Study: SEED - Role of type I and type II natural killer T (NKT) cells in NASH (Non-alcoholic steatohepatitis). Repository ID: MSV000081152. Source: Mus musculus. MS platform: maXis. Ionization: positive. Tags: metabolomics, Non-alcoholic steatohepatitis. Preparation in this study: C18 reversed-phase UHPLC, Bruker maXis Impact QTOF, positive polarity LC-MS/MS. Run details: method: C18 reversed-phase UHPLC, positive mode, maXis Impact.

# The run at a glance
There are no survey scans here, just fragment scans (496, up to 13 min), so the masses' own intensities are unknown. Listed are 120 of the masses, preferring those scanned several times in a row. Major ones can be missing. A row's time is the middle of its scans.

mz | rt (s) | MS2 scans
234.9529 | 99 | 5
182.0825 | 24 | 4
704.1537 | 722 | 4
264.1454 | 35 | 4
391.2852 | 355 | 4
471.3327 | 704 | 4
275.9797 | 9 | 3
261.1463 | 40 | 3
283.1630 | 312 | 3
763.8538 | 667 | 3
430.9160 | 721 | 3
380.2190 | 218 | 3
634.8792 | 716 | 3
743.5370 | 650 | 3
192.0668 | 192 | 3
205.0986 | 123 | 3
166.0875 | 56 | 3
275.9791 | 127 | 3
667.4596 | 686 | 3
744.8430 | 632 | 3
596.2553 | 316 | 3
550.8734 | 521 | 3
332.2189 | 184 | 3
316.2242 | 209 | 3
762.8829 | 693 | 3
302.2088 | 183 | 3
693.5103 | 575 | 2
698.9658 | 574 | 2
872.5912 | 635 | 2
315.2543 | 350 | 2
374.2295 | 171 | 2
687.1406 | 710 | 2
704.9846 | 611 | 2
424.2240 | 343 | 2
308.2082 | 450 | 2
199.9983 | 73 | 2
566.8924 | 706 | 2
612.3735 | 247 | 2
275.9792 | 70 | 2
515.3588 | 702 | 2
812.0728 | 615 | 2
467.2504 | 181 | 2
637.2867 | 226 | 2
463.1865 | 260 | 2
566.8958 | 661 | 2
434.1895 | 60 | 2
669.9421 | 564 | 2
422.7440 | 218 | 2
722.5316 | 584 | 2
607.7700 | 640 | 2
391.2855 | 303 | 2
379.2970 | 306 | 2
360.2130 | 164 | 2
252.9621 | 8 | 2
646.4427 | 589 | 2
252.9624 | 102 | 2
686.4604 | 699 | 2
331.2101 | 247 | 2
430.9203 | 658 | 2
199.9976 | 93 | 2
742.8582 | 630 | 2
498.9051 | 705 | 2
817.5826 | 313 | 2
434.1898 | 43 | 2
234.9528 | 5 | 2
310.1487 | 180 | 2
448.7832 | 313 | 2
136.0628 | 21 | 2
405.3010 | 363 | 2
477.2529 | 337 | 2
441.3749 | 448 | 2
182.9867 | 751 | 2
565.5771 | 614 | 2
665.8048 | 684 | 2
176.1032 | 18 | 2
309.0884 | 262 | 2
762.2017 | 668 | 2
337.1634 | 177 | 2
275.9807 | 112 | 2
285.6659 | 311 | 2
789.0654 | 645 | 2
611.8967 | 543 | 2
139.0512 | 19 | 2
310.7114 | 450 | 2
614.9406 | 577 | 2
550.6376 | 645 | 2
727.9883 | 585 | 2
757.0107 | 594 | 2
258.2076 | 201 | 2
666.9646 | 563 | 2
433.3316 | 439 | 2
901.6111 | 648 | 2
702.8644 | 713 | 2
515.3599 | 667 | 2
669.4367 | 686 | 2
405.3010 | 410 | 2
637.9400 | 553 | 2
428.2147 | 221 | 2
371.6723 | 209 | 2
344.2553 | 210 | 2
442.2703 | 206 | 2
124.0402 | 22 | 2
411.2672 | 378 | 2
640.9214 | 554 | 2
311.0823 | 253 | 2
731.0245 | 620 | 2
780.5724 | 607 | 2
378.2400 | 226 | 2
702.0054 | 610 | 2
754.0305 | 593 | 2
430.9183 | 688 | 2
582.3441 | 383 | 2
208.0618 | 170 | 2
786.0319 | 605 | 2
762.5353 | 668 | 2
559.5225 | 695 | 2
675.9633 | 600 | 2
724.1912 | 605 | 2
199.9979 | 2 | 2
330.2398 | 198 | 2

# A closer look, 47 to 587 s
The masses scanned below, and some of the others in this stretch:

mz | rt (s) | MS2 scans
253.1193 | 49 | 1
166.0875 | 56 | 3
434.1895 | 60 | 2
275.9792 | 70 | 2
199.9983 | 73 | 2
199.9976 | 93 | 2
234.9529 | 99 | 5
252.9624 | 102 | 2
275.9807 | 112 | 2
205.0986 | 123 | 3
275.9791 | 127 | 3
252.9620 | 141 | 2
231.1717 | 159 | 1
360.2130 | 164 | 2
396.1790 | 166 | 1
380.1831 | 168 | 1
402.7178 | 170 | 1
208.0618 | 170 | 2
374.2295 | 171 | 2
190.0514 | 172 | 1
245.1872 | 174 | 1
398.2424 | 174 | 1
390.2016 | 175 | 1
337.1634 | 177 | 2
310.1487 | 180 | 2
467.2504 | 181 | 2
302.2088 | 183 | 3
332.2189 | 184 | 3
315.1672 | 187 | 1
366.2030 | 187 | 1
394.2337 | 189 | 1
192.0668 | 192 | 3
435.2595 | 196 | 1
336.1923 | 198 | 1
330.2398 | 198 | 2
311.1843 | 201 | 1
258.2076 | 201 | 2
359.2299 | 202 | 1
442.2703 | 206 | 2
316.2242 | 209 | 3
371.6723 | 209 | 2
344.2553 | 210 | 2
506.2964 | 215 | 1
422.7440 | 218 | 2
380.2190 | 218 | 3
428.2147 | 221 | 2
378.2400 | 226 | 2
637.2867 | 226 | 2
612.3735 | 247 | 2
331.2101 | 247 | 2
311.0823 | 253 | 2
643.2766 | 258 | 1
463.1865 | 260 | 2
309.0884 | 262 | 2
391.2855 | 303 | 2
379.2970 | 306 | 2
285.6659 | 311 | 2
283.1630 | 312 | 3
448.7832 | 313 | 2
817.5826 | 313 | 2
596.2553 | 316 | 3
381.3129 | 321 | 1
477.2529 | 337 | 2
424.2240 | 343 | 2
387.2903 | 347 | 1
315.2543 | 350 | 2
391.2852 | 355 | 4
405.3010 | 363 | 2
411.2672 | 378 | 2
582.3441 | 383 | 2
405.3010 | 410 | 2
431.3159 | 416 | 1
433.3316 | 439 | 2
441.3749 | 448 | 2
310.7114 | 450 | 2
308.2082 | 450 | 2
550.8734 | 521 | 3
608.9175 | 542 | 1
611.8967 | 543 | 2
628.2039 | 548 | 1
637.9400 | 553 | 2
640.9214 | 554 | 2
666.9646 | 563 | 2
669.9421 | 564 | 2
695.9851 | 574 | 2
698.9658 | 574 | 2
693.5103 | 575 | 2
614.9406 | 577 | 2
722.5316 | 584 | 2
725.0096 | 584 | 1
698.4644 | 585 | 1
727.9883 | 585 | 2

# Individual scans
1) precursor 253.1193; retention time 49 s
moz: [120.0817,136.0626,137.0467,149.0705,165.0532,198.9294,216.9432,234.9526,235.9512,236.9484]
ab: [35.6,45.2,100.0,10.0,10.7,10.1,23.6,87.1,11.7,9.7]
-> Ion formula C12H17N2O4+; adduct and structure open. Estimated probability 0.95.
Fragment ions:
  m/z 120.0817 C8H10N+
  m/z 136.0626 C4H10NO4+
  m/z 149.0705 C8H9N2O+
Ranked candidates for C12H16N2O4 [M+H]+:
  10% H-Phe-Ser-OH, NC(Cc1ccccc1)C(=O)NC(CO)C(=O)O
  3% CC(N)C(=O)NC(Cc1ccc(O)cc1)C(=O)O
  87% not listed

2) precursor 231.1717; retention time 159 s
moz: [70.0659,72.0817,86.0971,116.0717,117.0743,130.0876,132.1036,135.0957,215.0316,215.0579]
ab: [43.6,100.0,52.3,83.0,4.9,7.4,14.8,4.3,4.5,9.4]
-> C11H23N2O3+; most likely C11H22N2O3 as [M+H]+. No structure assigned. Estimated probability 0.98.
Fragment ions:
  m/z 70.0659 C4H8N+
  m/z 72.0817 C4H10N+
  m/z 86.0971 C5H12N+
  m/z 116.0717 C5H10NO2+
  m/z 130.0876 C6H12NO2+
  m/z 132.1036 C6H14NO2+

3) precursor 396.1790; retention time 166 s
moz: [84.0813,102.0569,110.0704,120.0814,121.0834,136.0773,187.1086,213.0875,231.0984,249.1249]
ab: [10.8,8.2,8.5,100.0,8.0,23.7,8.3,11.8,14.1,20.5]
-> C18H26N3O7+; most likely C18H25N3O7 as [M+H]+. No structure assigned. This scan alone may not settle the call. Estimated probability 0.79.
Fragment ions:
  m/z 84.0813 C5H10N+
  m/z 102.0569 C4H8NO2+
  m/z 110.0704 C5H8N3+
  m/z 120.0814 C8H10N+
  m/z 136.0773 C8H10NO+
  m/z 187.1086 C8H15N2O3+
  m/z 213.0875 C9H13N2O4+
  m/z 231.0984 C9H15N2O5+
  m/z 249.1249 C13H17N2O3+
Ranked candidates for C18H25N3O7 [M+H]+:
  29% Phe-Glu-Thr, CC(O)C(NC(=O)C(CCC(=O)O)NC(=O)C(N)Cc1ccccc1)C(=O)O
  14% Glu-Phe-Thr, CC(O)C(NC(=O)C(Cc1ccccc1)NC(=O)C(N)CCC(=O)O)C(=O)O
  57% not listed

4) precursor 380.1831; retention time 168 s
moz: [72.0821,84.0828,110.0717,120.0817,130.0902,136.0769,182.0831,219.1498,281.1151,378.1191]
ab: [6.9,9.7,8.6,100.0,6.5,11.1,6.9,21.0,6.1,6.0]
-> C18H26N3O6+; most likely C18H25N3O6 as [M+H]+. No structure assigned. Estimated probability 0.80.
Fragment ions:
  m/z 72.0821 C4H10N+
  m/z 84.0828 C5H10N+
  m/z 110.0717 C5H8N3+
  m/z 120.0817 C8H10N+
  m/z 136.0769 C8H10NO+
  m/z 182.0831 C9H12NO3+
  m/z 219.1498 C13H19N2O+
  m/z 281.1151 C13H17N2O5+
Ranked candidates for C18H25N3O6 [M+H]+:
  20% Val-Phe-Asp, CC(C)C(N)C(=O)NC(Cc1ccccc1)C(=O)NC(CC(=O)O)C(=O)O
  80% not listed

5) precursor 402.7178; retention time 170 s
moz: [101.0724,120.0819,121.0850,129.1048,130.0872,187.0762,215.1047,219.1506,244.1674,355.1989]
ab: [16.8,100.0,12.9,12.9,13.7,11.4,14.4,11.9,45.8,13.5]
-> By mass alone: 129.1048 C6H13N2O+, 120.0819 C8H10N+, 101.0724 C4H9N2O+. Possible markers: 120.0819 (phenylalanine immonium). No confident formula. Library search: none.

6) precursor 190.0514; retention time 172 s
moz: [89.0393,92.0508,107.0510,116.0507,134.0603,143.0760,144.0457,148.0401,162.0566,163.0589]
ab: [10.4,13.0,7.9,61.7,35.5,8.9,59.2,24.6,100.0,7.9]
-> Reads as metal adduct ion. Estimated probability 0.68.

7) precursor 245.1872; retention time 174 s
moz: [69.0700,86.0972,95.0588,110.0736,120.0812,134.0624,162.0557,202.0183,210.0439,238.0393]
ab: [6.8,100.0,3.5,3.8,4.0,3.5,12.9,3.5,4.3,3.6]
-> C12H25N2O3+; most likely C12H24N2O3 as [M+H]+. No structure assigned. Estimated probability 0.96.
Fragment ions:
  m/z 69.0700 C5H9+
  m/z 86.0972 C5H12N+
Ranked candidates for C12H24N2O3 [M+H]+:
  11% Isoleucylisoleucine, CCC(C)C(N)C(=O)NC(C(=O)O)C(C)CC
  4% H-Leu-Ile-OH, CCC(C)C(NC(=O)C(N)CC(C)C)C(=O)O
  85% not listed

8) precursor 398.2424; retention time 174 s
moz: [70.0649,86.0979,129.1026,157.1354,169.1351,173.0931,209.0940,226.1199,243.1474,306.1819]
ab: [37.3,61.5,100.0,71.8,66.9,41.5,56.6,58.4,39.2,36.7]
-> By mass alone: 86.0979 C5H12N+, 70.0649 C4H8N+. Possible markers: 86.0979 (leucine or isoleucine immonium), 70.0649 (proline immonium). No confident formula. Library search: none.

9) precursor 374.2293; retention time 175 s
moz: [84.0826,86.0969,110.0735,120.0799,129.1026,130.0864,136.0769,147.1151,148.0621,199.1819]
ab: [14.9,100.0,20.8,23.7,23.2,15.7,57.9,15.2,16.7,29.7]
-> C17H32N3O6+; most likely C17H31N3O6 as [M+H]+. No structure assigned. This scan alone may not settle the call. Estimated probability 0.88.
Fragment ions:
  m/z 84.0826 C5H10N+
  m/z 86.0969 C5H12N+
  m/z 120.0799 C8H10N+
  m/z 129.1026 C6H13N2O+
  m/z 130.0864 C6H12NO2+
  m/z 136.0769 C8H10NO+
  m/z 147.1151 C6H15N2O2+
  m/z 148.0621 C5H10NO4+
  m/z 199.1819 C11H23N2O+
Ranked candidates for C17H31N3O6 [M+H]+:
  7% Leu-Leu-Glu, CC(C)CC(N)C(=O)NC(CC(C)C)C(=O)NC(CCC(=O)O)C(=O)O
  4% Ile-Ile-Glu, CCC(C)C(N)C(=O)NC(C(=O)NC(CCC(=O)O)C(=O)O)C(C)CC
  89% not listed

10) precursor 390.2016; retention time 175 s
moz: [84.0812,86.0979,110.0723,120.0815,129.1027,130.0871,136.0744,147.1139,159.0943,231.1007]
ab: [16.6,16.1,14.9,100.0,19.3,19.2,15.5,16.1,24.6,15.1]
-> By mass alone: 86.0979 C5H12N+, 84.0812 C5H10N+. Possible markers: 86.0979 (leucine or isoleucine immonium), 84.0812 (lysine or pipecolate immonium). No confident formula. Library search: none.

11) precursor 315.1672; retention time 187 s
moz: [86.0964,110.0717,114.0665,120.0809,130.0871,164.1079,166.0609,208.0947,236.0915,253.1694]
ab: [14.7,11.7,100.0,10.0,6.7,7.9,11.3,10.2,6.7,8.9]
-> By mass alone: 86.0964 C5H12N+. Ranked ion formulas (unconfirmed): C13H23N4O5+ 0.32. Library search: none.

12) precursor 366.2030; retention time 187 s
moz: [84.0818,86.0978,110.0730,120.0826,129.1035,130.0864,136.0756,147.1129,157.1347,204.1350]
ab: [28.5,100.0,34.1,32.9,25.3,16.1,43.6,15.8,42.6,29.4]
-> [M+H]+ of C18H27N3O5; a weak lead is Ala-Leu-Tyr, CC(C)CC(NC(=O)C(C)N)C(=O)NC(Cc1ccc(O)cc1)C(=O)O or something close to it. Estimated probability 0.50.
Fragment ions:
  m/z 84.0818 C5H10N+
  m/z 86.0978 C5H12N+
  m/z 110.0730 C5H8N3+
  m/z 120.0826 C8H10N+
  m/z 129.1035 C6H13N2O+
  m/z 130.0864 C6H12NO2+
  m/z 136.0756 C8H10NO+
  m/z 147.1129 C6H15N2O2+
  m/z 157.1347 C8H17N2O+
  m/z 204.1350 C8H18N3O3+
Ranked candidates for C18H27N3O5 [M+H]+:
  6% Ala-Leu-Tyr, CC(C)CC(NC(=O)C(C)N)C(=O)NC(Cc1ccc(O)cc1)C(=O)O
  6% Leu-Ala-Tyr, CC(C)CC(N)C(=O)NC(C)C(=O)NC(Cc1ccc(O)cc1)C(=O)O
  5% Ile-Ala-Tyr, CCC(C)C(N)C(=O)NC(C)C(=O)NC(Cc1ccc(O)cc1)C(=O)O
  4% Ala-Ile-Tyr, CCC(C)C(NC(=O)C(C)N)C(=O)NC(Cc1ccc(O)cc1)C(=O)O
  79% not listed

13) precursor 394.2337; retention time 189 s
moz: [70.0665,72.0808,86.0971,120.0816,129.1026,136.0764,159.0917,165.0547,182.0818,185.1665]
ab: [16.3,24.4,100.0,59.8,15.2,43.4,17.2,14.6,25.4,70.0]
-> [M+H]+ of C20H31N3O5; a weak lead is Leu-Val-Tyr, CC(C)CC(N)C(=O)NC(C(=O)NC(Cc1ccc(O)cc1)C(=O)O)C(C)C or something close to it. Estimated probability 0.51.
Fragment ions:
  m/z 70.0665 C4H8N+
  m/z 72.0808 C4H10N+
  m/z 86.0971 C5H12N+
  m/z 120.0816 C8H10N+
  m/z 129.1026 C6H13N2O+
  m/z 136.0764 C8H10NO+
  m/z 159.0917 C10H11N2+
  m/z 165.0547 C9H9O3+
  m/z 182.0818 C9H12NO3+
  m/z 185.1665 C10H21N2O+

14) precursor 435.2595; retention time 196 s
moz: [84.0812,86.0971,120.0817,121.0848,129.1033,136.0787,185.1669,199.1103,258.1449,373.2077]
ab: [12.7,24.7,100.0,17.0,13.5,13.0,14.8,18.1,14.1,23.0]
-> Tentative composition C22H35N4O5+. This spectrum alone may not be enough to confirm it. Estimated probability 0.59.
Fragment ions:
  m/z 84.0812 C5H10N+
  m/z 86.0971 C5H12N+
  m/z 120.0817 C8H10N+
  m/z 129.1033 C6H13N2O+
  m/z 185.1669 C10H21N2O+
  m/z 199.1103 C9H15N2O3+
  m/z 258.1449 C11H20N3O4+

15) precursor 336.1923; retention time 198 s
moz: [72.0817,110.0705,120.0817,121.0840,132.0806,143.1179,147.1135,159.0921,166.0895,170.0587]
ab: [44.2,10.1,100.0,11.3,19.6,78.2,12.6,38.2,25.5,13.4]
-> C17H26N3O4+; most likely C17H25N3O4 as [M+H]+. No structure assigned. Estimated probability 0.97.
Fragment ions:
  m/z 72.0817 C4H10N+
  m/z 110.0705 C5H8N3+
  m/z 120.0817 C8H10N+
  m/z 132.0806 C9H10N+
  m/z 143.1179 C7H15N2O+
  m/z 147.1135 C6H15N2O2+
  m/z 159.0921 C10H11N2+
Ranked candidates for C17H25N3O4 [M+H]+:
  14% Gly-Leu-Phe, CC(C)CC(NC(=O)CN)C(=O)NC(Cc1ccccc1)C(=O)O
  6% Ala-Val-Phe, CC(N)C(=O)NC(C(=O)NC(Cc1ccccc1)C(=O)O)C(C)C
  6% Val-Ala-Phe, CC(NC(=O)C(N)C(C)C)C(=O)NC(Cc1ccccc1)C(=O)O
  3% Leu-Gly-Phe, CC(C)CC(N)C(=O)NCC(=O)NC(Cc1ccccc1)C(=O)O
  71% not listed

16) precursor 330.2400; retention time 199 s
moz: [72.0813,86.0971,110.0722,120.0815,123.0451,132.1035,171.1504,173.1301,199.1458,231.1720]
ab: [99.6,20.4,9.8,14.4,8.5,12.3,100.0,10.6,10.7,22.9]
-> C16H32N3O4+; most likely C16H31N3O4 as [M+H]+. No structure assigned. Estimated probability 0.95.
Fragment ions:
  m/z 72.0813 C4H10N+
  m/z 86.0971 C5H12N+
  m/z 110.0722 C5H8N3+
  m/z 120.0815 C8H10N+
  m/z 123.0451 C7H7O2+
  m/z 132.1035 C6H14NO2+
  m/z 171.1504 C9H19N2O+
  m/z 173.1301 C8H17N2O2+
  m/z 199.1458 C10H19N2O2+
  m/z 231.1720 C11H23N2O3+
Ranked candidates for C16H31N3O4 [M+H]+:
  29% Val-Val-Leu, CC(C)CC(NC(=O)C(NC(=O)C(N)C(C)C)C(C)C)C(=O)O
  18% Val-Val-Ile, CCC(C)C(NC(=O)C(NC(=O)C(N)C(C)C)C(C)C)C(=O)O
  53% not listed

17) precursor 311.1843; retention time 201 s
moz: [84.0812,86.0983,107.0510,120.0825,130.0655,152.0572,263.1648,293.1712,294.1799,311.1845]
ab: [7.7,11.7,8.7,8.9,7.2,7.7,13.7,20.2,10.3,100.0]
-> Precursor ion composition C13H23N6O3+; no structure assigned.
Fragment ions:
  m/z 84.0812 C5H10N+
  m/z 86.0983 C5H12N+
  m/z 107.0510 C7H7O+
  m/z 120.0825 C8H10N+
  m/z 130.0655 C9H8N+
  m/z 152.0572 C5H6N5O+
  m/z 263.1648 C12H19N6O+
  m/z 293.1712 C13H21N6O2+

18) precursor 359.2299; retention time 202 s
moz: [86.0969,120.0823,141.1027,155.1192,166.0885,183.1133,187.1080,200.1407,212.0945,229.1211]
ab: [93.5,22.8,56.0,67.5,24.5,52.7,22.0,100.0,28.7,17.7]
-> [M+H]+ of C16H30N4O5; a weak lead is Asn-Ile-Leu, CCC(C)C(NC(=O)C(N)CC(N)=O)C(=O)NC(CC(C)C)C(=O)O or something close to it. Estimated probability 0.52. Likely class: Polypeptides.
Fragment ions:
  m/z 86.0969 C5H12N+
  m/z 120.0823 C8H10N+
  m/z 141.1027 C7H13N2O+
  m/z 155.1192 C8H15N2O+
  m/z 166.0885 C9H12NO2+
  m/z 183.1133 C9H15N2O2+
  m/z 187.1080 C8H15N2O3+
  m/z 200.1407 C9H18N3O2+
  m/z 212.0945 C10H14NO4+
  m/z 229.1211 C10H17N2O4+

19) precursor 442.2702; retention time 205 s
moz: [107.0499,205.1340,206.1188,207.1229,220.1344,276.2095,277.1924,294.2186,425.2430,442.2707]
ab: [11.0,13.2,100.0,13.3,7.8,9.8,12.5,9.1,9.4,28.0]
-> C25H36N3O4+; most likely C25H35N3O4 as [M+H]+. No structure assigned. Estimated probability 0.86. Likely class: Phenols.
Fragment ions:
  m/z 107.0499 C7H7O+
  m/z 205.1340 C12H17N2O+
  m/z 206.1188 C12H16NO2+
  m/z 220.1344 C13H18NO2+
  m/z 276.2095 C16H26N3O+
  m/z 277.1924 C16H25N2O2+
  m/z 294.2186 C16H28N3O2+
  m/z 425.2430 C25H33N2O4+
  m/z 442.2707 C25H36N3O4+ (precursor)
Ranked candidates for C25H35N3O4 [M+H]+:
  11% NCCCCN(CCCNC(=O)CCc1ccc(O)cc1)C(=O)CCc1ccc(O)cc1 (in silico)
  5% O=C(CCc1ccc(O)cc1)NCCCCNCCCNC(=O)CCc1ccc(O)cc1 (in silico)
  84% not listed

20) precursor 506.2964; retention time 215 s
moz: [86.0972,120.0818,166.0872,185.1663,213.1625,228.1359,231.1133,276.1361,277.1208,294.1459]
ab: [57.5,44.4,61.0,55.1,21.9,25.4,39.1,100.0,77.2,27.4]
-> C25H40N5O6+; most likely C25H39N5O6 as [M+H]+. No structure assigned. Estimated probability 0.98.
Fragment ions:
  m/z 86.0972 C5H12N+
  m/z 120.0818 C8H10N+
  m/z 166.0872 C9H12NO2+
  m/z 185.1663 C10H21N2O+
  m/z 213.1625 C11H21N2O2+
  m/z 228.1359 C10H18N3O3+
  m/z 231.1133 C13H15N2O2+
  m/z 276.1361 C14H18N3O3+
  m/z 277.1208 C14H17N2O4+
Ranked candidates for C25H39N5O6 [M+H]+:
  8% CCC(C)C(N)C(=O)NC(C(=O)NC(CCC(N)=O)C(=O)NC(Cc1ccccc1)C(=O)O)C(C)C (in silico)
  6% CC(C)CC(N)C(=O)NC(C(=O)NC(CCC(N)=O)C(=O)NC(Cc1ccccc1)C(=O)O)C(C)C (in silico)
  86% not listed

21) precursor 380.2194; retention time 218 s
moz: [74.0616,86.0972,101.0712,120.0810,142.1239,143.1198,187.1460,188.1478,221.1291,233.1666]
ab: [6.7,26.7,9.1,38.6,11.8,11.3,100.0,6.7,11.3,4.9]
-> C19H30N3O5+; most likely C19H29N3O5 as [M+H]+. No structure assigned. Estimated probability 0.96.
Fragment ions:
  m/z 74.0616 C3H8NO+
  m/z 86.0972 C5H12N+
  m/z 101.0712 C4H9N2O+
  m/z 120.0810 C8H10N+
  m/z 142.1239 C8H16NO+
  m/z 143.1198 C7H15N2O+
  m/z 187.1460 C9H19N2O2+
  m/z 221.1291 C12H17N2O2+
  m/z 233.1666 C14H21N2O+
Ranked candidates for C19H29N3O5 [M+H]+:
  44% Thr-Ile-Phe, CCC(C)C(NC(=O)C(N)C(C)O)C(=O)NC(Cc1ccccc1)C(=O)O
  7% Thr-Leu-Phe, CC(C)CC(NC(=O)C(N)C(C)O)C(=O)NC(Cc1ccccc1)C(=O)O
  49% not listed

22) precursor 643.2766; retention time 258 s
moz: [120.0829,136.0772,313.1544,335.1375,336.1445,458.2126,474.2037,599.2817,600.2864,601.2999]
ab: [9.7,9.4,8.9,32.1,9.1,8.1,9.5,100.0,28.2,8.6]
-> No confident formula. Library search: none.

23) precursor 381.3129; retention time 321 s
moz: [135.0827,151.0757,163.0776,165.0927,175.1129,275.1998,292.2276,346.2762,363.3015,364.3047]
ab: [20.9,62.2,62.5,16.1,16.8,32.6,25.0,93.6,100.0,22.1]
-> Tentative composition C22H41N2O3+. Estimated probability 0.55.
Fragment ions:
  m/z 135.0827 C9H11O+
  m/z 151.0757 C9H11O2+
  m/z 163.0776 C10H11O2+
  m/z 165.0927 C10H13O2+
  m/z 175.1129 C12H15O+
  m/z 292.2276 C18H30NO2+
  m/z 346.2762 C22H36NO2+
  m/z 363.3015 C22H39N2O2+

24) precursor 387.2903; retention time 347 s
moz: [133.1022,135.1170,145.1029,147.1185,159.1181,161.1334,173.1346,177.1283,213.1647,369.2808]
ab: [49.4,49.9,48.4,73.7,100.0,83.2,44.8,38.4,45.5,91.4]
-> Ion formula C25H39O3+; adduct and structure open. Estimated probability 1.00.
Fragment ions:
  m/z 133.1022 C10H13+
  m/z 135.1170 C10H15+
  m/z 145.1029 C11H13+
  m/z 147.1185 C11H15+
  m/z 159.1181 C12H15+
  m/z 161.1334 C12H17+
  m/z 173.1346 C13H17+
  m/z 177.1283 C12H17O+
  m/z 213.1647 C16H21+
  m/z 369.2808 C25H37O2+

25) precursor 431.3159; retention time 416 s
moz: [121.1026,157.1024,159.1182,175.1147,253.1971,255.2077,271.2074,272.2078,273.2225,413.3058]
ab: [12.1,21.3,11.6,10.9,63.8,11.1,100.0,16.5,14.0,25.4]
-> C27H43O4+; most likely C27H42O4 as [M+H]+. No structure assigned. Estimated probability 0.96.
Fragment ions:
  m/z 121.1026 C9H13+
  m/z 157.1024 C12H13+
  m/z 159.1182 C12H15+
  m/z 175.1147 C12H15O+
  m/z 253.1971 C19H25+
  m/z 271.2074 C19H27O+
  m/z 273.2225 C19H29O+
  m/z 413.3058 C27H41O3+

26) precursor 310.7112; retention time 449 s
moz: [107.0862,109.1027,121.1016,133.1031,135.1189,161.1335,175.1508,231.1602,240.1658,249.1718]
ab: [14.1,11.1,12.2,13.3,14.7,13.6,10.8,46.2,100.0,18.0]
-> By mass alone: 109.1027 C8H13+. No confident formula. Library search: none.

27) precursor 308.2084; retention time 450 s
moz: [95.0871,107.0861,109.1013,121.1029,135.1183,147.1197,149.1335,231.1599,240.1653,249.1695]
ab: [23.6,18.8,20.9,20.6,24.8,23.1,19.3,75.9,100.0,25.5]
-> By mass alone: 135.1183 C10H15+, 121.1029 C9H13+, 95.0871 C7H11+. No confident formula. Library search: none.

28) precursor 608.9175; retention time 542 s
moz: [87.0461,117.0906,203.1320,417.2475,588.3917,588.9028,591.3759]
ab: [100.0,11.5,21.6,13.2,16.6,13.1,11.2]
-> Reads as siloxane background ion. This scan alone may not settle the call. Estimated probability 0.93.

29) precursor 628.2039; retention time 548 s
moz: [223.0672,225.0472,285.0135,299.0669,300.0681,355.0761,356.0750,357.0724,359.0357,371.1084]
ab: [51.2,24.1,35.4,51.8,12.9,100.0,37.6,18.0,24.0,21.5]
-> Reads as siloxane background ion. This scan alone may not settle the call. Estimated probability 0.79.

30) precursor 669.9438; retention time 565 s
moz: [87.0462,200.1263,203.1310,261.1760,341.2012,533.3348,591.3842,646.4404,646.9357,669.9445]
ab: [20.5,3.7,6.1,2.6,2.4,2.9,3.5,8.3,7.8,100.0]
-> By mass alone: 87.0462 C4H7O2+. No confident formula. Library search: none.

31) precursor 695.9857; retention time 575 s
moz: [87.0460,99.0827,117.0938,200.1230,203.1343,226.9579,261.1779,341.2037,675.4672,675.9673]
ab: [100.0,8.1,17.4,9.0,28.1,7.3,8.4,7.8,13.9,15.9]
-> By mass alone: 99.0827 C6H11O+, 87.0460 C4H7O2+. No confident formula. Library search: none.

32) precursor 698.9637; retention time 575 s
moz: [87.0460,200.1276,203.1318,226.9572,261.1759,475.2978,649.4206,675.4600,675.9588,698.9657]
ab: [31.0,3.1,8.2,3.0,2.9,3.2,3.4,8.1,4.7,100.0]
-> Reads as siloxane background ion. This scan alone may not settle the call. Estimated probability 0.75.

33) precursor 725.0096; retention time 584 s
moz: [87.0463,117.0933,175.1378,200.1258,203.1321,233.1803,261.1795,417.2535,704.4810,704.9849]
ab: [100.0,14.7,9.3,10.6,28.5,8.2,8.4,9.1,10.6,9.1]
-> By mass alone: 117.0933 C6H13O2+, 87.0463 C4H7O2+. No confident formula. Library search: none.

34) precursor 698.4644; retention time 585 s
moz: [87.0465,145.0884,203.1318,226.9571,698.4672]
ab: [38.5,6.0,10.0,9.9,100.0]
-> Reads as siloxane background ion. This scan alone may not settle the call. Estimated probability 0.88.

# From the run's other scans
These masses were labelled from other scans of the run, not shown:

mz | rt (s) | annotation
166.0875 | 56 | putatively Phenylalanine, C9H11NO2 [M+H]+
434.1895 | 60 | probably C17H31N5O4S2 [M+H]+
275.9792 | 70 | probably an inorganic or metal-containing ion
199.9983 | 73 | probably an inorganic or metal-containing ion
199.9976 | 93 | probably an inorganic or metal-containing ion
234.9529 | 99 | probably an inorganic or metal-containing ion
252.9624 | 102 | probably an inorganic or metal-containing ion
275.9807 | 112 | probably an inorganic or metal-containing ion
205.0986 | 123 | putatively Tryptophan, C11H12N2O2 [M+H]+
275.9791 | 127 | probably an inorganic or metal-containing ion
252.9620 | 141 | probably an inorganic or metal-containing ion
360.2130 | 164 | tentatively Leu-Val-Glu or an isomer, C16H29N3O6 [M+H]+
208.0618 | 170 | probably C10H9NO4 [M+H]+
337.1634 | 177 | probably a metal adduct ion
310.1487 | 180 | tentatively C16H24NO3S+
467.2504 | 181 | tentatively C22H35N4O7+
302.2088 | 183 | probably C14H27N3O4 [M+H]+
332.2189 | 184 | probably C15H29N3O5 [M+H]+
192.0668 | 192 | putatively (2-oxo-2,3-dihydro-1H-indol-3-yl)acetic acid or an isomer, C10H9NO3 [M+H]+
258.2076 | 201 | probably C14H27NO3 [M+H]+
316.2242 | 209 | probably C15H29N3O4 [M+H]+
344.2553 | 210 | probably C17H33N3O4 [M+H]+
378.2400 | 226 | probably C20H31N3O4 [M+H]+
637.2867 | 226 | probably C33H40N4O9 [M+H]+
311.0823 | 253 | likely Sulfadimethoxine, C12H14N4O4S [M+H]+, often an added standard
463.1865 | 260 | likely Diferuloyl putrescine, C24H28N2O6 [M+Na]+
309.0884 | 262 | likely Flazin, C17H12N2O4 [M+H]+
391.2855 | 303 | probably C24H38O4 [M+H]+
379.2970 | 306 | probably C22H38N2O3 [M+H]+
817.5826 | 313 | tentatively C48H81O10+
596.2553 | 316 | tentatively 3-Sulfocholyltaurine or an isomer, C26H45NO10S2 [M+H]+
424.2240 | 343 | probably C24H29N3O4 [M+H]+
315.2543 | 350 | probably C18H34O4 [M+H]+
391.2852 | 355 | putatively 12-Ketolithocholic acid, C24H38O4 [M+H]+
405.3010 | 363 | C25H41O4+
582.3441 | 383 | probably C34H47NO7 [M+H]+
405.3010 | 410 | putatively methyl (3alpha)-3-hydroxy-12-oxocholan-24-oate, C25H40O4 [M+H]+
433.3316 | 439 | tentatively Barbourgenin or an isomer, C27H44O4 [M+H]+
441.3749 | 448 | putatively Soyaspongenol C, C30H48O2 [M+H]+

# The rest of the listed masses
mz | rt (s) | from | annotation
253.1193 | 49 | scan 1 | C12H17N2O4+
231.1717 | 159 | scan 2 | probably C11H22N2O3 [M+H]+
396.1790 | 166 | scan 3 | probably C18H25N3O7 [M+H]+
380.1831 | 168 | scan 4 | probably C18H25N3O6 [M+H]+
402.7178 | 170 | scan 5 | unknown
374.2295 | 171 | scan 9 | probably C17H31N3O6 [M+H]+
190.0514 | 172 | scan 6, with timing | probably [M+H-H2O]+ of the molecule that gives 208.0618 (C10H9NO4)
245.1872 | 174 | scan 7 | probably C12H24N2O3 [M+H]+
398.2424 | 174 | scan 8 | unknown
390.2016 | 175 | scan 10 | unknown
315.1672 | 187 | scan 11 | unknown
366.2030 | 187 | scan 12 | tentatively Ala-Leu-Tyr or an isomer, C18H27N3O5 [M+H]+
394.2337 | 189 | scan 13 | tentatively Leu-Val-Tyr or an isomer, C20H31N3O5 [M+H]+
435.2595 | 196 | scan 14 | tentatively C22H35N4O5+
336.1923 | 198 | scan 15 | probably C17H25N3O4 [M+H]+
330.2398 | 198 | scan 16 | probably C16H31N3O4 [M+H]+
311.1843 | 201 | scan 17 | C13H23N6O3+
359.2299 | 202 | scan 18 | tentatively Asn-Ile-Leu or an isomer, C16H30N4O5 [M+H]+
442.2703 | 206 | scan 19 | probably C25H35N3O4 [M+H]+
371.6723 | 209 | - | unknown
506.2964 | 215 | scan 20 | probably C25H39N5O6 [M+H]+
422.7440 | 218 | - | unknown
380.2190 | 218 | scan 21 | probably C19H29N3O5 [M+H]+
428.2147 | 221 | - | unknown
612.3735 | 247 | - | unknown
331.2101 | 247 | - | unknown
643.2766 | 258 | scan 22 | unknown
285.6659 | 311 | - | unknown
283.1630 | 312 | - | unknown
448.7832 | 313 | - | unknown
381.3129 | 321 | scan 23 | tentatively C22H41N2O3+
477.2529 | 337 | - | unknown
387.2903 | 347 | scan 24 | C25H39O3+
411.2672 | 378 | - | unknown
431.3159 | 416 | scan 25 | probably C27H42O4 [M+H]+
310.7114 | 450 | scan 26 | unknown
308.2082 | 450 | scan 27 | unknown
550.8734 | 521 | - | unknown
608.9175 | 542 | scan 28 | probably a siloxane background ion
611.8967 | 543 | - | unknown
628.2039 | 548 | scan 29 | probably a siloxane background ion
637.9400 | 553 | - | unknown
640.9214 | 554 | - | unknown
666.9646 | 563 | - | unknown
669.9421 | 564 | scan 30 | unknown
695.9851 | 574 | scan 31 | unknown
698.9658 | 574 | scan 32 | probably a siloxane background ion
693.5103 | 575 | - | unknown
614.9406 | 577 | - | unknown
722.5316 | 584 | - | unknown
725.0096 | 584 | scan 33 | unknown
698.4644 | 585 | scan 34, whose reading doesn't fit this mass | unknown
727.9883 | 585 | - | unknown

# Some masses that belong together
- At 170 s, 2 masses probably come from one molecule, C10H9NO4: 208.0618 [M+H]+ and 190.0514 [M+H-H2O]+.